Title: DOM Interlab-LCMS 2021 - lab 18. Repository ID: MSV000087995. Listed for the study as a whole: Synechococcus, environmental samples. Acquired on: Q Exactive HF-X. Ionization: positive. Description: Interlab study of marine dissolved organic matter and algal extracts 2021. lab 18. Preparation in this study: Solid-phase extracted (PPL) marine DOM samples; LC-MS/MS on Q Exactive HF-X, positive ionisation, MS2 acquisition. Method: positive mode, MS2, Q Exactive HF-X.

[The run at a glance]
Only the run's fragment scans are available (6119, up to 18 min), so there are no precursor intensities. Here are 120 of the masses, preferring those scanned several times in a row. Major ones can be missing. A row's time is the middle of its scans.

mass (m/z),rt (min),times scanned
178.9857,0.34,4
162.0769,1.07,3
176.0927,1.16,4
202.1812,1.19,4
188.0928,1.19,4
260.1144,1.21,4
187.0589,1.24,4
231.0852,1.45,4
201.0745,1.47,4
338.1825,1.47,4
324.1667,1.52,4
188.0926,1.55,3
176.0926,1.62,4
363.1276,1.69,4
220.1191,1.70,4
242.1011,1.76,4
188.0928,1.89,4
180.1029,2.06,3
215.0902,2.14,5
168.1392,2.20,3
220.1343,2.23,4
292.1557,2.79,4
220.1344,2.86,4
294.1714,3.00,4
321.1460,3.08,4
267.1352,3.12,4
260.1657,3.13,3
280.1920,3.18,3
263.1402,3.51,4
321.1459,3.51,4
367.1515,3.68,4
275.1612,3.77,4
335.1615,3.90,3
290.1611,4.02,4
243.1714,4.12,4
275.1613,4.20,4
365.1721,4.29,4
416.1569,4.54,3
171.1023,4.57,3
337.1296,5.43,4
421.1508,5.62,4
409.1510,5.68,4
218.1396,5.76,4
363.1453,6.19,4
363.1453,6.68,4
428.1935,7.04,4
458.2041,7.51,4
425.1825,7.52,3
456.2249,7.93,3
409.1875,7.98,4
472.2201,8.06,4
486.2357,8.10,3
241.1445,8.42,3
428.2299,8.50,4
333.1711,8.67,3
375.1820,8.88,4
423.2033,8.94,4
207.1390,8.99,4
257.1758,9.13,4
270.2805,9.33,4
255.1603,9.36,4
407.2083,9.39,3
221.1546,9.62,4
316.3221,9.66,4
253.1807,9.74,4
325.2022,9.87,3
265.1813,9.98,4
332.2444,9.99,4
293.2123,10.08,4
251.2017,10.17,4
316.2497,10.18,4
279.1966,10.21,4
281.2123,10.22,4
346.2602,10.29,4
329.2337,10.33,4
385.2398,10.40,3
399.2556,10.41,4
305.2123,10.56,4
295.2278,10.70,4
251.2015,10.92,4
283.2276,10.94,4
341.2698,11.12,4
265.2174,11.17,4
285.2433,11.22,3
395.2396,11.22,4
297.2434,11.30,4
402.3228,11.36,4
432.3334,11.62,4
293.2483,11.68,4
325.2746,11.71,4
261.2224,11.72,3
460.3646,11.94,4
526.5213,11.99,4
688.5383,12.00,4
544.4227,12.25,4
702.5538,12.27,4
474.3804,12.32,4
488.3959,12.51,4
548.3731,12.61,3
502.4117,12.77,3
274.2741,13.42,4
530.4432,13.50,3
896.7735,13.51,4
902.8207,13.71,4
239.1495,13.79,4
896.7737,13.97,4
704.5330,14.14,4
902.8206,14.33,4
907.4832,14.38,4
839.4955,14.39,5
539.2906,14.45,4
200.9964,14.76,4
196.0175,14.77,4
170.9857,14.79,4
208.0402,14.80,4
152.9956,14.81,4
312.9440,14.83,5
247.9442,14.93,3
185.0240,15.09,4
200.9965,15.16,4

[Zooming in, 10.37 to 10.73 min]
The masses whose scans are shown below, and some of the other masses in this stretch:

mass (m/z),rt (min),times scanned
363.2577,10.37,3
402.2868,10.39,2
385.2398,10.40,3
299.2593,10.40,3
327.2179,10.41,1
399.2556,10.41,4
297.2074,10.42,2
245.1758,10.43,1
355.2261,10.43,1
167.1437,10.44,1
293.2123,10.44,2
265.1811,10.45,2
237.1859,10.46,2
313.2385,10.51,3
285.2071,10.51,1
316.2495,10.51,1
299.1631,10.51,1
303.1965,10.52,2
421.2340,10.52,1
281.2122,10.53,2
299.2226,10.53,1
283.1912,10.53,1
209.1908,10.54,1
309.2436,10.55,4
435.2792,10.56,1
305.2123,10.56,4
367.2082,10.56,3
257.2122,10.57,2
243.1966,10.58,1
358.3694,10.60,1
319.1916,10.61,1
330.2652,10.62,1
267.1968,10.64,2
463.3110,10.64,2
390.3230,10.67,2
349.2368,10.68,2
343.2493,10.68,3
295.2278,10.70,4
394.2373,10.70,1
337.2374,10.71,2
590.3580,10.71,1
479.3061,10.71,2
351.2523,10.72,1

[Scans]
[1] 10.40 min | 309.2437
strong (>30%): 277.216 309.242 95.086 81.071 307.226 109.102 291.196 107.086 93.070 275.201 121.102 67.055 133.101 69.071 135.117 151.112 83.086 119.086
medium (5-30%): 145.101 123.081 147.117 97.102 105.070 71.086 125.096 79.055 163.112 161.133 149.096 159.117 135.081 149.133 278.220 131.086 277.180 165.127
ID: Ion C19H33O3+, likely [M+H]+ of C19H32O3; structure open.
Ranked candidates for C19H32O3 [M+H]+:
  9-methoxyoctadeca-10,12,15-trienoic acid, CCC=CCC=CC=CC(CCCCCCCC(=O)O)OC: 0.06
  methyl 9-methoxyheptadeca-10,12,15-trienoate, CC=CCC=CC=CC(CCCCCCCC(=O)OC)OC: 0.03
  other: 0.91
Peaks:
  67.055 C5H7+
  69.071 C5H9+
  71.086 C5H11+
  79.055 C6H7+
  81.071 C6H9+
  83.086 C6H11+
  93.070 C7H9+
  95.086 C7H11+
  97.102 C7H13+
  105.070 C8H9+
  107.086 C8H11+
  109.102 C8H13+
  119.086 C9H11+
  121.102 C9H13+
  123.081 C8H11O+
  125.096 C8H13O+
  131.086 C10H11+
  133.101 C10H13+
  135.081 C9H11O+
  135.117 C10H15+
  145.101 C11H13+
  147.117 C11H15+
  149.096 C10H13O+
  149.133 C11H17+
  151.112 C10H15O+
  159.117 C12H15+
  161.133 C12H17+
  163.112 C11H15O+
  165.127 C11H17O+
  275.201 C18H27O2+
  277.216 C18H29O2+
  309.242 precursor

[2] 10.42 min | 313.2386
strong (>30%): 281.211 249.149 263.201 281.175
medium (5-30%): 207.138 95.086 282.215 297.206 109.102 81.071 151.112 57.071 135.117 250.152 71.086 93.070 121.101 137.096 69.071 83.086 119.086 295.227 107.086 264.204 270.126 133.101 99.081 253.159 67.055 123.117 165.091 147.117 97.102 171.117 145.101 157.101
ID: The ion is C18H33O4+.
Peaks:
  57.071 C4H9+
  67.055 C5H7+
  69.071 C5H9+
  71.086 C5H11+
  81.071 C6H9+
  83.086 C6H11+
  93.070 C7H9+
  95.086 C7H11+
  97.102 C7H13+
  99.081 C6H11O+
  107.086 C8H11+
  109.102 C8H13+
  119.086 C9H11+
  121.101 C9H13+
  123.117 C9H15+
  133.101 C10H13+
  135.117 C10H15+
  137.096 C9H13O+
  145.101 C11H13+
  147.117 C11H15+
  151.112 C10H15O+
  157.101 C12H13+
  165.091 C10H13O2+
  171.117 C13H15+
  263.201 C17H27O2+
  281.211 C17H29O3+
  295.227 C18H31O3+
  297.206 C17H29O4+

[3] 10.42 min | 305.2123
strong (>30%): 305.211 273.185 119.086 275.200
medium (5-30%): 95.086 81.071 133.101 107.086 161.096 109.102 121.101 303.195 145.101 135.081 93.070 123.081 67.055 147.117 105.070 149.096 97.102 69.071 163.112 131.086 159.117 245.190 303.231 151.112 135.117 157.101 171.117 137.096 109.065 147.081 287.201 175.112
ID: The ion is C19H29O3+.
Peaks:
  67.055 C5H7+
  69.071 C5H9+
  81.071 C6H9+
  93.070 C7H9+
  95.086 C7H11+
  97.102 C7H13+
  105.070 C8H9+
  107.086 C8H11+
  109.065 C7H9O+
  109.102 C8H13+
  119.086 C9H11+
  121.101 C9H13+
  123.081 C8H11O+
  131.086 C10H11+
  133.101 C10H13+
  135.081 C9H11O+
  135.117 C10H15+
  137.096 C9H13O+
  145.101 C11H13+
  147.081 C10H11O+
  147.117 C11H15+
  149.096 C10H13O+
  151.112 C10H15O+
  157.101 C12H13+
  159.117 C12H15+
  161.096 C11H13O+
  163.112 C11H15O+
  171.117 C13H15+
  175.112 C12H15O+
  245.190 C17H25O+
  273.185 C18H25O2+
  275.200 C18H27O2+
  287.201 C19H27O2+
  305.211 precursor

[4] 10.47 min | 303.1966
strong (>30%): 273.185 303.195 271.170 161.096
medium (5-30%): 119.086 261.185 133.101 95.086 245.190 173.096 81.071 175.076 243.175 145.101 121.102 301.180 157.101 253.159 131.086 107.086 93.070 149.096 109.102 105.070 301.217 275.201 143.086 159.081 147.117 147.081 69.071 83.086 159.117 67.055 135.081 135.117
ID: The ion is C19H27O3+.
Peaks:
  67.055 C5H7+
  69.071 C5H9+
  81.071 C6H9+
  83.086 C6H11+
  93.070 C7H9+
  95.086 C7H11+
  105.070 C8H9+
  107.086 C8H11+
  109.102 C8H13+
  119.086 C9H11+
  121.102 C9H13+
  131.086 C10H11+
  133.101 C10H13+
  135.081 C9H11O+
  135.117 C10H15+
  143.086 C11H11+
  145.101 C11H13+
  147.081 C10H11O+
  147.117 C11H15+
  149.096 C10H13O+
  157.101 C12H13+
  159.081 C11H11O+
  159.117 C12H15+
  161.096 C11H13O+
  173.096 C12H13O+
  175.076 C11H11O2+
  243.175 C17H23O+
  245.190 C17H25O+
  253.159 C18H21O+
  261.185 C17H25O2+
  271.170 C18H23O2+
  273.185 C18H25O2+
  275.201 C18H27O2+
  303.195 precursor

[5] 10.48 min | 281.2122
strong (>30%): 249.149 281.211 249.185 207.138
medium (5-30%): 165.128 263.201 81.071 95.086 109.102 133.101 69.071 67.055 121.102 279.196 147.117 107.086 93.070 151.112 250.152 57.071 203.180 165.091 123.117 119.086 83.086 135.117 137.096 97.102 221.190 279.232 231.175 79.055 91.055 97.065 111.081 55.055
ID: The ion is C17H29O3+.
Peaks:
  55.055 C4H7+
  57.071 C4H9+
  67.055 C5H7+
  69.071 C5H9+
  79.055 C6H7+
  81.071 C6H9+
  83.086 C6H11+
  91.055 C7H7+
  93.070 C7H9+
  95.086 C7H11+
  97.065 C6H9O+
  97.102 C7H13+
  107.086 C8H11+
  109.102 C8H13+
  111.081 C7H11O+
  119.086 C9H11+
  121.102 C9H13+
  123.117 C9H15+
  133.101 C10H13+
  135.117 C10H15+
  137.096 C9H13O+
  147.117 C11H15+
  151.112 C10H15O+
  165.091 C10H13O2+
  165.128 C11H17O+
  203.180 C15H23+
  207.138 C13H19O2+
  221.190 C15H25O+
  231.175 C16H23O+
  249.185 C16H25O2+
  263.201 C17H27O2+
  281.211 precursor

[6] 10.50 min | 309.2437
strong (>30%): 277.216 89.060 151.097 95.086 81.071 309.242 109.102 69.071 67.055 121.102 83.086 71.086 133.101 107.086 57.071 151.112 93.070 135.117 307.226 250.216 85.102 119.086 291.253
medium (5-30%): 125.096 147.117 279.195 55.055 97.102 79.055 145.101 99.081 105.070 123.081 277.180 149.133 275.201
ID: The ion is C19H33O3+.
Peaks:
  55.055 C4H7+
  57.071 C4H9+
  67.055 C5H7+
  69.071 C5H9+
  71.086 C5H11+
  79.055 C6H7+
  81.071 C6H9+
  83.086 C6H11+
  85.102 C6H13+
  93.070 C7H9+
  95.086 C7H11+
  97.102 C7H13+
  99.081 C6H11O+
  105.070 C8H9+
  107.086 C8H11+
  109.102 C8H13+
  119.086 C9H11+
  121.102 C9H13+
  123.081 C8H11O+
  125.096 C8H13O+
  133.101 C10H13+
  135.117 C10H15+
  145.101 C11H13+
  147.117 C11H15+
  149.133 C11H17+
  151.112 C10H15O+
  275.201 C18H27O2+
  277.216 C18H29O2+
  279.195 C17H27O3+
  309.242 precursor

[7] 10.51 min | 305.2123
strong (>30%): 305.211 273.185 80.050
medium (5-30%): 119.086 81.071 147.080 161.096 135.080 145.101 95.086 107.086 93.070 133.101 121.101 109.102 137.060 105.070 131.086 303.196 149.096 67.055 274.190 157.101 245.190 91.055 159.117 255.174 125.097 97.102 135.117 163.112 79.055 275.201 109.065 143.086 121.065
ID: The ion is C19H29O3+.
Peaks:
  67.055 C5H7+
  79.055 C6H7+
  81.071 C6H9+
  91.055 C7H7+
  93.070 C7H9+
  95.086 C7H11+
  97.102 C7H13+
  105.070 C8H9+
  107.086 C8H11+
  109.065 C7H9O+
  109.102 C8H13+
  119.086 C9H11+
  121.065 C8H9O+
  121.101 C9H13+
  125.097 C8H13O+
  131.086 C10H11+
  133.101 C10H13+
  135.080 C9H11O+
  135.117 C10H15+
  137.060 C8H9O2+
  143.086 C11H11+
  145.101 C11H13+
  147.080 C10H11O+
  149.096 C10H13O+
  157.101 C12H13+
  159.117 C12H15+
  161.096 C11H13O+
  163.112 C11H15O+
  245.190 C17H25O+
  255.174 C18H23O+
  273.185 C18H25O2+
  275.201 C18H27O2+
  305.211 precursor

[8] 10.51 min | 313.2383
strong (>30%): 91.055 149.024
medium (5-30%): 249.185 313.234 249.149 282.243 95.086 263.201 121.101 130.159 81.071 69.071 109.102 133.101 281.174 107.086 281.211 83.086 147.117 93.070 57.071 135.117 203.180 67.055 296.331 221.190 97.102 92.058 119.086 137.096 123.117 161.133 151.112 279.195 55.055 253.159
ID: Ion C18H33O4+, likely [M+H]+ of C18H32O4; structure open.
Peaks:
  55.055 C4H7+
  57.071 C4H9+
  67.055 C5H7+
  69.071 C5H9+
  81.071 C6H9+
  83.086 C6H11+
  91.055 C7H7+
  93.070 C7H9+
  95.086 C7H11+
  97.102 C7H13+
  107.086 C8H11+
  109.102 C8H13+
  119.086 C9H11+
  121.101 C9H13+
  123.117 C9H15+
  133.101 C10H13+
  135.117 C10H15+
  137.096 C9H13O+
  147.117 C11H15+
  151.112 C10H15O+
  161.133 C12H17+
  203.180 C15H23+
  221.190 C15H25O+
  249.185 C16H25O2+
  263.201 C17H27O2+
  279.195 C17H27O3+
  281.211 C17H29O3+
  313.234 precursor

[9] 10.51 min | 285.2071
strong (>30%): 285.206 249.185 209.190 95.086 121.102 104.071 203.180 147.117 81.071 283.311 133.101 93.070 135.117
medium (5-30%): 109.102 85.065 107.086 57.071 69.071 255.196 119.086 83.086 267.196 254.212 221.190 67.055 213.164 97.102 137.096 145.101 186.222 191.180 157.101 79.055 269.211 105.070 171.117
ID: Ion C16H29O4+, likely [M+H]+ of C16H28O4; structure open.
Peaks:
  57.071 C4H9+
  67.055 C5H7+
  69.071 C5H9+
  79.055 C6H7+
  81.071 C6H9+
  83.086 C6H11+
  85.065 C5H9O+
  93.070 C7H9+
  95.086 C7H11+
  97.102 C7H13+
  105.070 C8H9+
  107.086 C8H11+
  109.102 C8H13+
  119.086 C9H11+
  121.102 C9H13+
  133.101 C10H13+
  135.117 C10H15+
  137.096 C9H13O+
  145.101 C11H13+
  147.117 C11H15+
  171.117 C13H15+
  191.180 C14H23+
  203.180 C15H23+
  209.190 C14H25O+
  213.164 C16H21+
  221.190 C15H25O+
  249.185 C16H25O2+
  255.196 C15H27O3+
  267.196 C16H27O3+
  285.206 precursor

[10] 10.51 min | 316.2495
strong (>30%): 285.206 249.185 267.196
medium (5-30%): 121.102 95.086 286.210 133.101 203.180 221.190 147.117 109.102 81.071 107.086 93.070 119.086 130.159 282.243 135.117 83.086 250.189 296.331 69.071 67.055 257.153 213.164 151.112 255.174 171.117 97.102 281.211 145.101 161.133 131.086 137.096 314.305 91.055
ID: Ion C17H34NO4+, likely [M+NH4]+ of C17H30O4; structure open.
Peaks:
  67.055 C5H7+
  69.071 C5H9+
  81.071 C6H9+
  83.086 C6H11+
  91.055 C7H7+
  93.070 C7H9+
  95.086 C7H11+
  97.102 C7H13+
  107.086 C8H11+
  109.102 C8H13+
  119.086 C9H11+
  121.102 C9H13+
  131.086 C10H11+
  133.101 C10H13+
  135.117 C10H15+
  137.096 C9H13O+
  145.101 C11H13+
  147.117 C11H15+
  151.112 C10H15O+
  161.133 C12H17+
  171.117 C13H15+
  203.180 C15H23+
  213.164 C16H21+
  221.190 C15H25O+
  249.185 C16H25O2+
  267.196 C16H27O3+
  281.211 C17H29O3+
  285.206 C16H29O4+

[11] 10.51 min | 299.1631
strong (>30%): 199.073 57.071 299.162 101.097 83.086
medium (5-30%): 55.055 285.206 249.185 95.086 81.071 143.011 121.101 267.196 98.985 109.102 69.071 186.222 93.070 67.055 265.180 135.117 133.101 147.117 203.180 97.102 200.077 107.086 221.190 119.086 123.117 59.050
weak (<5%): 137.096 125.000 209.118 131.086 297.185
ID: [M+H]+ of C12H27O6P; best candidate, uncertain: Bis(2-butoxyethyl) hydrogen phosphate, CCCCOCCOP(=O)(O)OCCOCCCC. Class: Organic phosphoric acids and derivatives.
Ranked candidates for C12H27O6P [M+H]+:
  Bis(2-butoxyethyl) hydrogen phosphate, CCCCOCCOP(=O)(O)OCCOCCCC: 0.69
  bis[2-(2-methylpropoxy)ethyl] hydrogen phosphate, CC(C)COCCOP(=O)(O)OCCOCC(C)C: 0.03
  other: 0.28
Peaks:
  55.055 C4H7+
  57.071 C4H9+
  59.050 C3H7O+
  67.055 C5H7+
  69.071 C5H9+
  81.071 C6H9+
  83.086 C6H11+
  93.070 C7H9+
  95.086 C7H11+
  97.102 C7H13+
  98.985 H4O4P+
  101.097 C6H13O+
  107.086 C8H11+
  109.102 C8H13+
  119.086 C9H11+
  121.101 C9H13+
  123.117 C9H15+
  125.000 C2H6O4P+
  131.086 C10H11+
  133.101 C10H13+
  135.117 C10H15+
  137.096 C9H13O+
  143.011 C2H8O5P+
  147.117 C11H15+
  199.073 C6H16O5P+
  209.118 C12H17O3+
  299.162 precursor

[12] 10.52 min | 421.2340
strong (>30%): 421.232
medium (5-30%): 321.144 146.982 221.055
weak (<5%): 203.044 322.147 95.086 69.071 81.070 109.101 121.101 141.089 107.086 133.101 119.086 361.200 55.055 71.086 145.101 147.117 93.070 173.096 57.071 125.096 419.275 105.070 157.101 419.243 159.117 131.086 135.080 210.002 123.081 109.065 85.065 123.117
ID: Ion C18H39NaO7P+, likely [M+Na]+ of C18H39O7P; structure open.
Ranked candidates for C18H39O7P [M+Na]+:
  Tri(butoxyethyl)phosphate, CCCCOCCOP(=O)(OCCOCCCC)OCCOCCCC: 0.17
  other: 0.83
Peaks:
  69.071 C5H9+
  95.086 C7H11+
  146.982 C2H5NaO4P+
  203.044 C6H13NaO4P+
  221.055 C6H15NaO5P+
  321.144 C12H27NaO6P+
  421.232 precursor

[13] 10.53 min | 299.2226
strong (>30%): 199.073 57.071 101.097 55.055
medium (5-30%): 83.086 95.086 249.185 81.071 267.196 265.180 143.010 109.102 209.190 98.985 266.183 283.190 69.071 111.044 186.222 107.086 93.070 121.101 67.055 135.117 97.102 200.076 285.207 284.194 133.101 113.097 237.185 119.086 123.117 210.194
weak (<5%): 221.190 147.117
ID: Ion C17H31O4+, likely [M+H]+ of C17H30O4; structure open.
Peaks:
  55.055 C4H7+
  57.071 C4H9+
  67.055 C5H7+
  69.071 C5H9+
  81.071 C6H9+
  83.086 C6H11+
  93.070 C7H9+
  95.086 C7H11+
  97.102 C7H13+
  101.097 C6H13O+
  107.086 C8H11+
  109.102 C8H13+
  111.044 C6H7O2+
  113.097 C7H13O+
  119.086 C9H11+
  121.101 C9H13+
  123.117 C9H15+
  133.101 C10H13+
  135.117 C10H15+
  147.117 C11H15+
  209.190 C14H25O+
  221.190 C15H25O+
  237.185 C15H25O2+
  249.185 C16H25O2+
  265.180 C16H25O3+
  267.196 C16H27O3+
  283.190 C16H27O4+
  285.207 C16H29O4+

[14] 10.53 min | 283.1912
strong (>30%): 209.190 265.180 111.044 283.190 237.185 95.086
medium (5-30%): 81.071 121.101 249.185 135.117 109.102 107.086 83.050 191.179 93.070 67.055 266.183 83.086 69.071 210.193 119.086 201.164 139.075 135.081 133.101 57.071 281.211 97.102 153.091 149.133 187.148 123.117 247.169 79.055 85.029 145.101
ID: The ion is C16H27O4+.
Peaks:
  57.071 C4H9+
  67.055 C5H7+
  69.071 C5H9+
  79.055 C6H7+
  81.071 C6H9+
  83.050 C5H7O+
  83.086 C6H11+
  85.029 C4H5O2+
  93.070 C7H9+
  95.086 C7H11+
  97.102 C7H13+
  107.086 C8H11+
  109.102 C8H13+
  111.044 C6H7O2+
  119.086 C9H11+
  121.101 C9H13+
  123.117 C9H15+
  133.101 C10H13+
  135.081 C9H11O+
  135.117 C10H15+
  139.075 C8H11O2+
  145.101 C11H13+
  149.133 C11H17+
  153.091 C9H13O2+
  187.148 C14H19+
  191.179 C14H23+
  201.164 C15H21+
  209.190 C14H25O+
  237.185 C15H25O2+
  247.169 C16H23O2+
  265.180 C16H25O3+
  283.190 precursor

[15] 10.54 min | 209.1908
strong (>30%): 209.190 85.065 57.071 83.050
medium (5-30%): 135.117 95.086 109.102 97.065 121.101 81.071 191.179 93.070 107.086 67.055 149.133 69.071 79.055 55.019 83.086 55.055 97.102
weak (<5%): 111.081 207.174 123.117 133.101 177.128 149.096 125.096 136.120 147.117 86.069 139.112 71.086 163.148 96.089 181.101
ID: The ion is C14H25O+.
Peaks:
  55.019 C3H3O+
  55.055 C4H7+
  57.071 C4H9+
  67.055 C5H7+
  69.071 C5H9+
  71.086 C5H11+
  79.055 C6H7+
  81.071 C6H9+
  83.050 C5H7O+
  83.086 C6H11+
  85.065 C5H9O+
  93.070 C7H9+
  95.086 C7H11+
  97.065 C6H9O+
  97.102 C7H13+
  107.086 C8H11+
  109.102 C8H13+
  111.081 C7H11O+
  121.101 C9H13+
  123.117 C9H15+
  125.096 C8H13O+
  135.117 C10H15+
  139.112 C9H15O+
  147.117 C11H15+
  149.133 C11H17+
  163.148 C12H19+
  191.179 C14H23+
  209.190 precursor

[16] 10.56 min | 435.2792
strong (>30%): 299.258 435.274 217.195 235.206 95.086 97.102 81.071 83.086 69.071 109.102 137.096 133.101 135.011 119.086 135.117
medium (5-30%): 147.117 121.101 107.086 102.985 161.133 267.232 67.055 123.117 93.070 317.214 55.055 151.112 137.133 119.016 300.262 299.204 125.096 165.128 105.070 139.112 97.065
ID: Candidate ion formulas, none certain: C22H43O6S+ 0.77. If right, neutral C22H42O6S, [M+H]+. Assuming C22H43O6S+: peaks explained: 317.214 C17H33O3S+, 299.258 C18H35O3+, 299.204 C17H31O2S+, 267.232 C17H31O2+, 235.206 C16H27O+, 217.195 C16H25+, 165.128 C11H17O+, 161.133 C12H17+, 151.112 C10H15O+, 147.117 C11H15+, 139.112 C9H15O+, 137.133 C10H17+, 137.096 C9H13O+, 135.117 C10H15+, 135.011 C4H7O3S+, 133.101 C10H13+, 125.096 C8H13O+, 123.117 C9H15+, 121.101 C9H13+, 119.086 C9H11+, 119.016 C4H7O2S+, 109.102 C8H13+, 107.086 C8H11+, 105.070 C8H9+, 102.985 C3H3O2S+, 97.102 C7H13+, 97.065 C6H9O+, 95.086 C7H11+, 93.070 C7H9+, 83.086 C6H11+, 81.071 C6H9+, 69.071 C5H9+, 67.055 C5H7+, 55.055 C4H7+.

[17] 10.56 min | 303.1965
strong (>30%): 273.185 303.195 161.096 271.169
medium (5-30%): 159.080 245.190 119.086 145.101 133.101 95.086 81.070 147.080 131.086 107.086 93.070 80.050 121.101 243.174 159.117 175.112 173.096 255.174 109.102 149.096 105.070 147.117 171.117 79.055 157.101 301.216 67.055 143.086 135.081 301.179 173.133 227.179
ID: The ion is C19H27O3+.
Peaks:
  67.055 C5H7+
  79.055 C6H7+
  81.070 C6H9+
  93.070 C7H9+
  95.086 C7H11+
  105.070 C8H9+
  107.086 C8H11+
  109.102 C8H13+
  119.086 C9H11+
  121.101 C9H13+
  131.086 C10H11+
  133.101 C10H13+
  135.081 C9H11O+
  143.086 C11H11+
  145.101 C11H13+
  147.080 C10H11O+
  147.117 C11H15+
  149.096 C10H13O+
  157.101 C12H13+
  159.080 C11H11O+
  159.117 C12H15+
  161.096 C11H13O+
  171.117 C13H15+
  173.096 C12H13O+
  173.133 C13H17+
  175.112 C12H15O+
  227.179 C17H23+
  243.174 C17H23O+
  245.190 C17H25O+
  255.174 C18H23O+
  271.169 C18H23O2+
  273.185 C18H25O2+
  303.195 precursor

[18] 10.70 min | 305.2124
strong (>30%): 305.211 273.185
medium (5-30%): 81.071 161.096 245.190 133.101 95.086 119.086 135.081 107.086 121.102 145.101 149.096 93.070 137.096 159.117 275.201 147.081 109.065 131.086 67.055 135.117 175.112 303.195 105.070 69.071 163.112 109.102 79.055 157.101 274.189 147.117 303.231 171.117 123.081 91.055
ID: The ion is C19H29O3+.
Peaks:
  67.055 C5H7+
  69.071 C5H9+
  79.055 C6H7+
  81.071 C6H9+
  91.055 C7H7+
  93.070 C7H9+
  95.086 C7H11+
  105.070 C8H9+
  107.086 C8H11+
  109.065 C7H9O+
  109.102 C8H13+
  119.086 C9H11+
  121.102 C9H13+
  123.081 C8H11O+
  131.086 C10H11+
  133.101 C10H13+
  135.081 C9H11O+
  135.117 C10H15+
  137.096 C9H13O+
  145.101 C11H13+
  147.081 C10H11O+
  147.117 C11H15+
  149.096 C10H13O+
  157.101 C12H13+
  159.117 C12H15+
  161.096 C11H13O+
  163.112 C11H15O+
  171.117 C13H15+
  175.112 C12H15O+
  245.190 C17H25O+
  273.185 C18H25O2+
  275.201 C18H27O2+
  305.211 precursor

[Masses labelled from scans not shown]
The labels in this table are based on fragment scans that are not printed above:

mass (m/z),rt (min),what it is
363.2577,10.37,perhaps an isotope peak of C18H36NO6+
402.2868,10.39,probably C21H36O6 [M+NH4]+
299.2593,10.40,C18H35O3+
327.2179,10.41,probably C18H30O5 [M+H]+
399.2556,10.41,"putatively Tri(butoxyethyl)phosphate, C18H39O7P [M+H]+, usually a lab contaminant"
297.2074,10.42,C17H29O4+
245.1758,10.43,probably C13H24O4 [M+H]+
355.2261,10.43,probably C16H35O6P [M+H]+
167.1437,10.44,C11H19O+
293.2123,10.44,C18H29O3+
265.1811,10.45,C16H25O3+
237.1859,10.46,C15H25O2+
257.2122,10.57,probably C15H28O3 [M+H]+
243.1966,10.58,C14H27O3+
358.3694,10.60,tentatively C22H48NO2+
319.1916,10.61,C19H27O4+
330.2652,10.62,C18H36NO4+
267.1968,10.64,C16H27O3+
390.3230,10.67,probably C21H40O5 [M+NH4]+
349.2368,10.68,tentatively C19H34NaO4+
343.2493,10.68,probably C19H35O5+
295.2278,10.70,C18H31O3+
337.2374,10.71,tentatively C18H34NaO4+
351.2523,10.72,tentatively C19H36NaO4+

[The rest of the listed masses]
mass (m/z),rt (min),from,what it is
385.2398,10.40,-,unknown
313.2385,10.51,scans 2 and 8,probably C18H32O4 [M+H]+
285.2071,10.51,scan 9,probably C16H28O4 [M+H]+
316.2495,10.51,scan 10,probably C17H30O4 [M+NH4]+
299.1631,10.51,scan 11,"tentatively Bis(2-butoxyethyl) hydrogen phosphate, C12H27O6P [M+H]+, usually a lab contaminant"
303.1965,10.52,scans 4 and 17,C19H27O3+
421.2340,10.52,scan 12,probably C18H39O7P [M+Na]+
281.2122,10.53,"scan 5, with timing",probably [M+H-H2O]+ of the molecule that gives 316.2495 (C17H30O4)
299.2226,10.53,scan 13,probably C17H30O4 [M+H]+
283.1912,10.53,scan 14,C16H27O4+
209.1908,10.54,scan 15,C14H25O+
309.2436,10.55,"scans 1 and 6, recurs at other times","probably C19H32O3 [M+H]+ (perhaps background, or a peak's tail)"
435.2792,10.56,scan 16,unknown
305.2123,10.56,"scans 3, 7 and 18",C19H29O3+
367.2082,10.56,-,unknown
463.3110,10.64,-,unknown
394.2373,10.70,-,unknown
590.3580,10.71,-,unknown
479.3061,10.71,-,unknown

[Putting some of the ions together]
- At 10.51 min, 2 masses probably come from one molecule, C17H30O4: 316.2495 [M+NH4]+ and 281.2122 [M+H-H2O]+.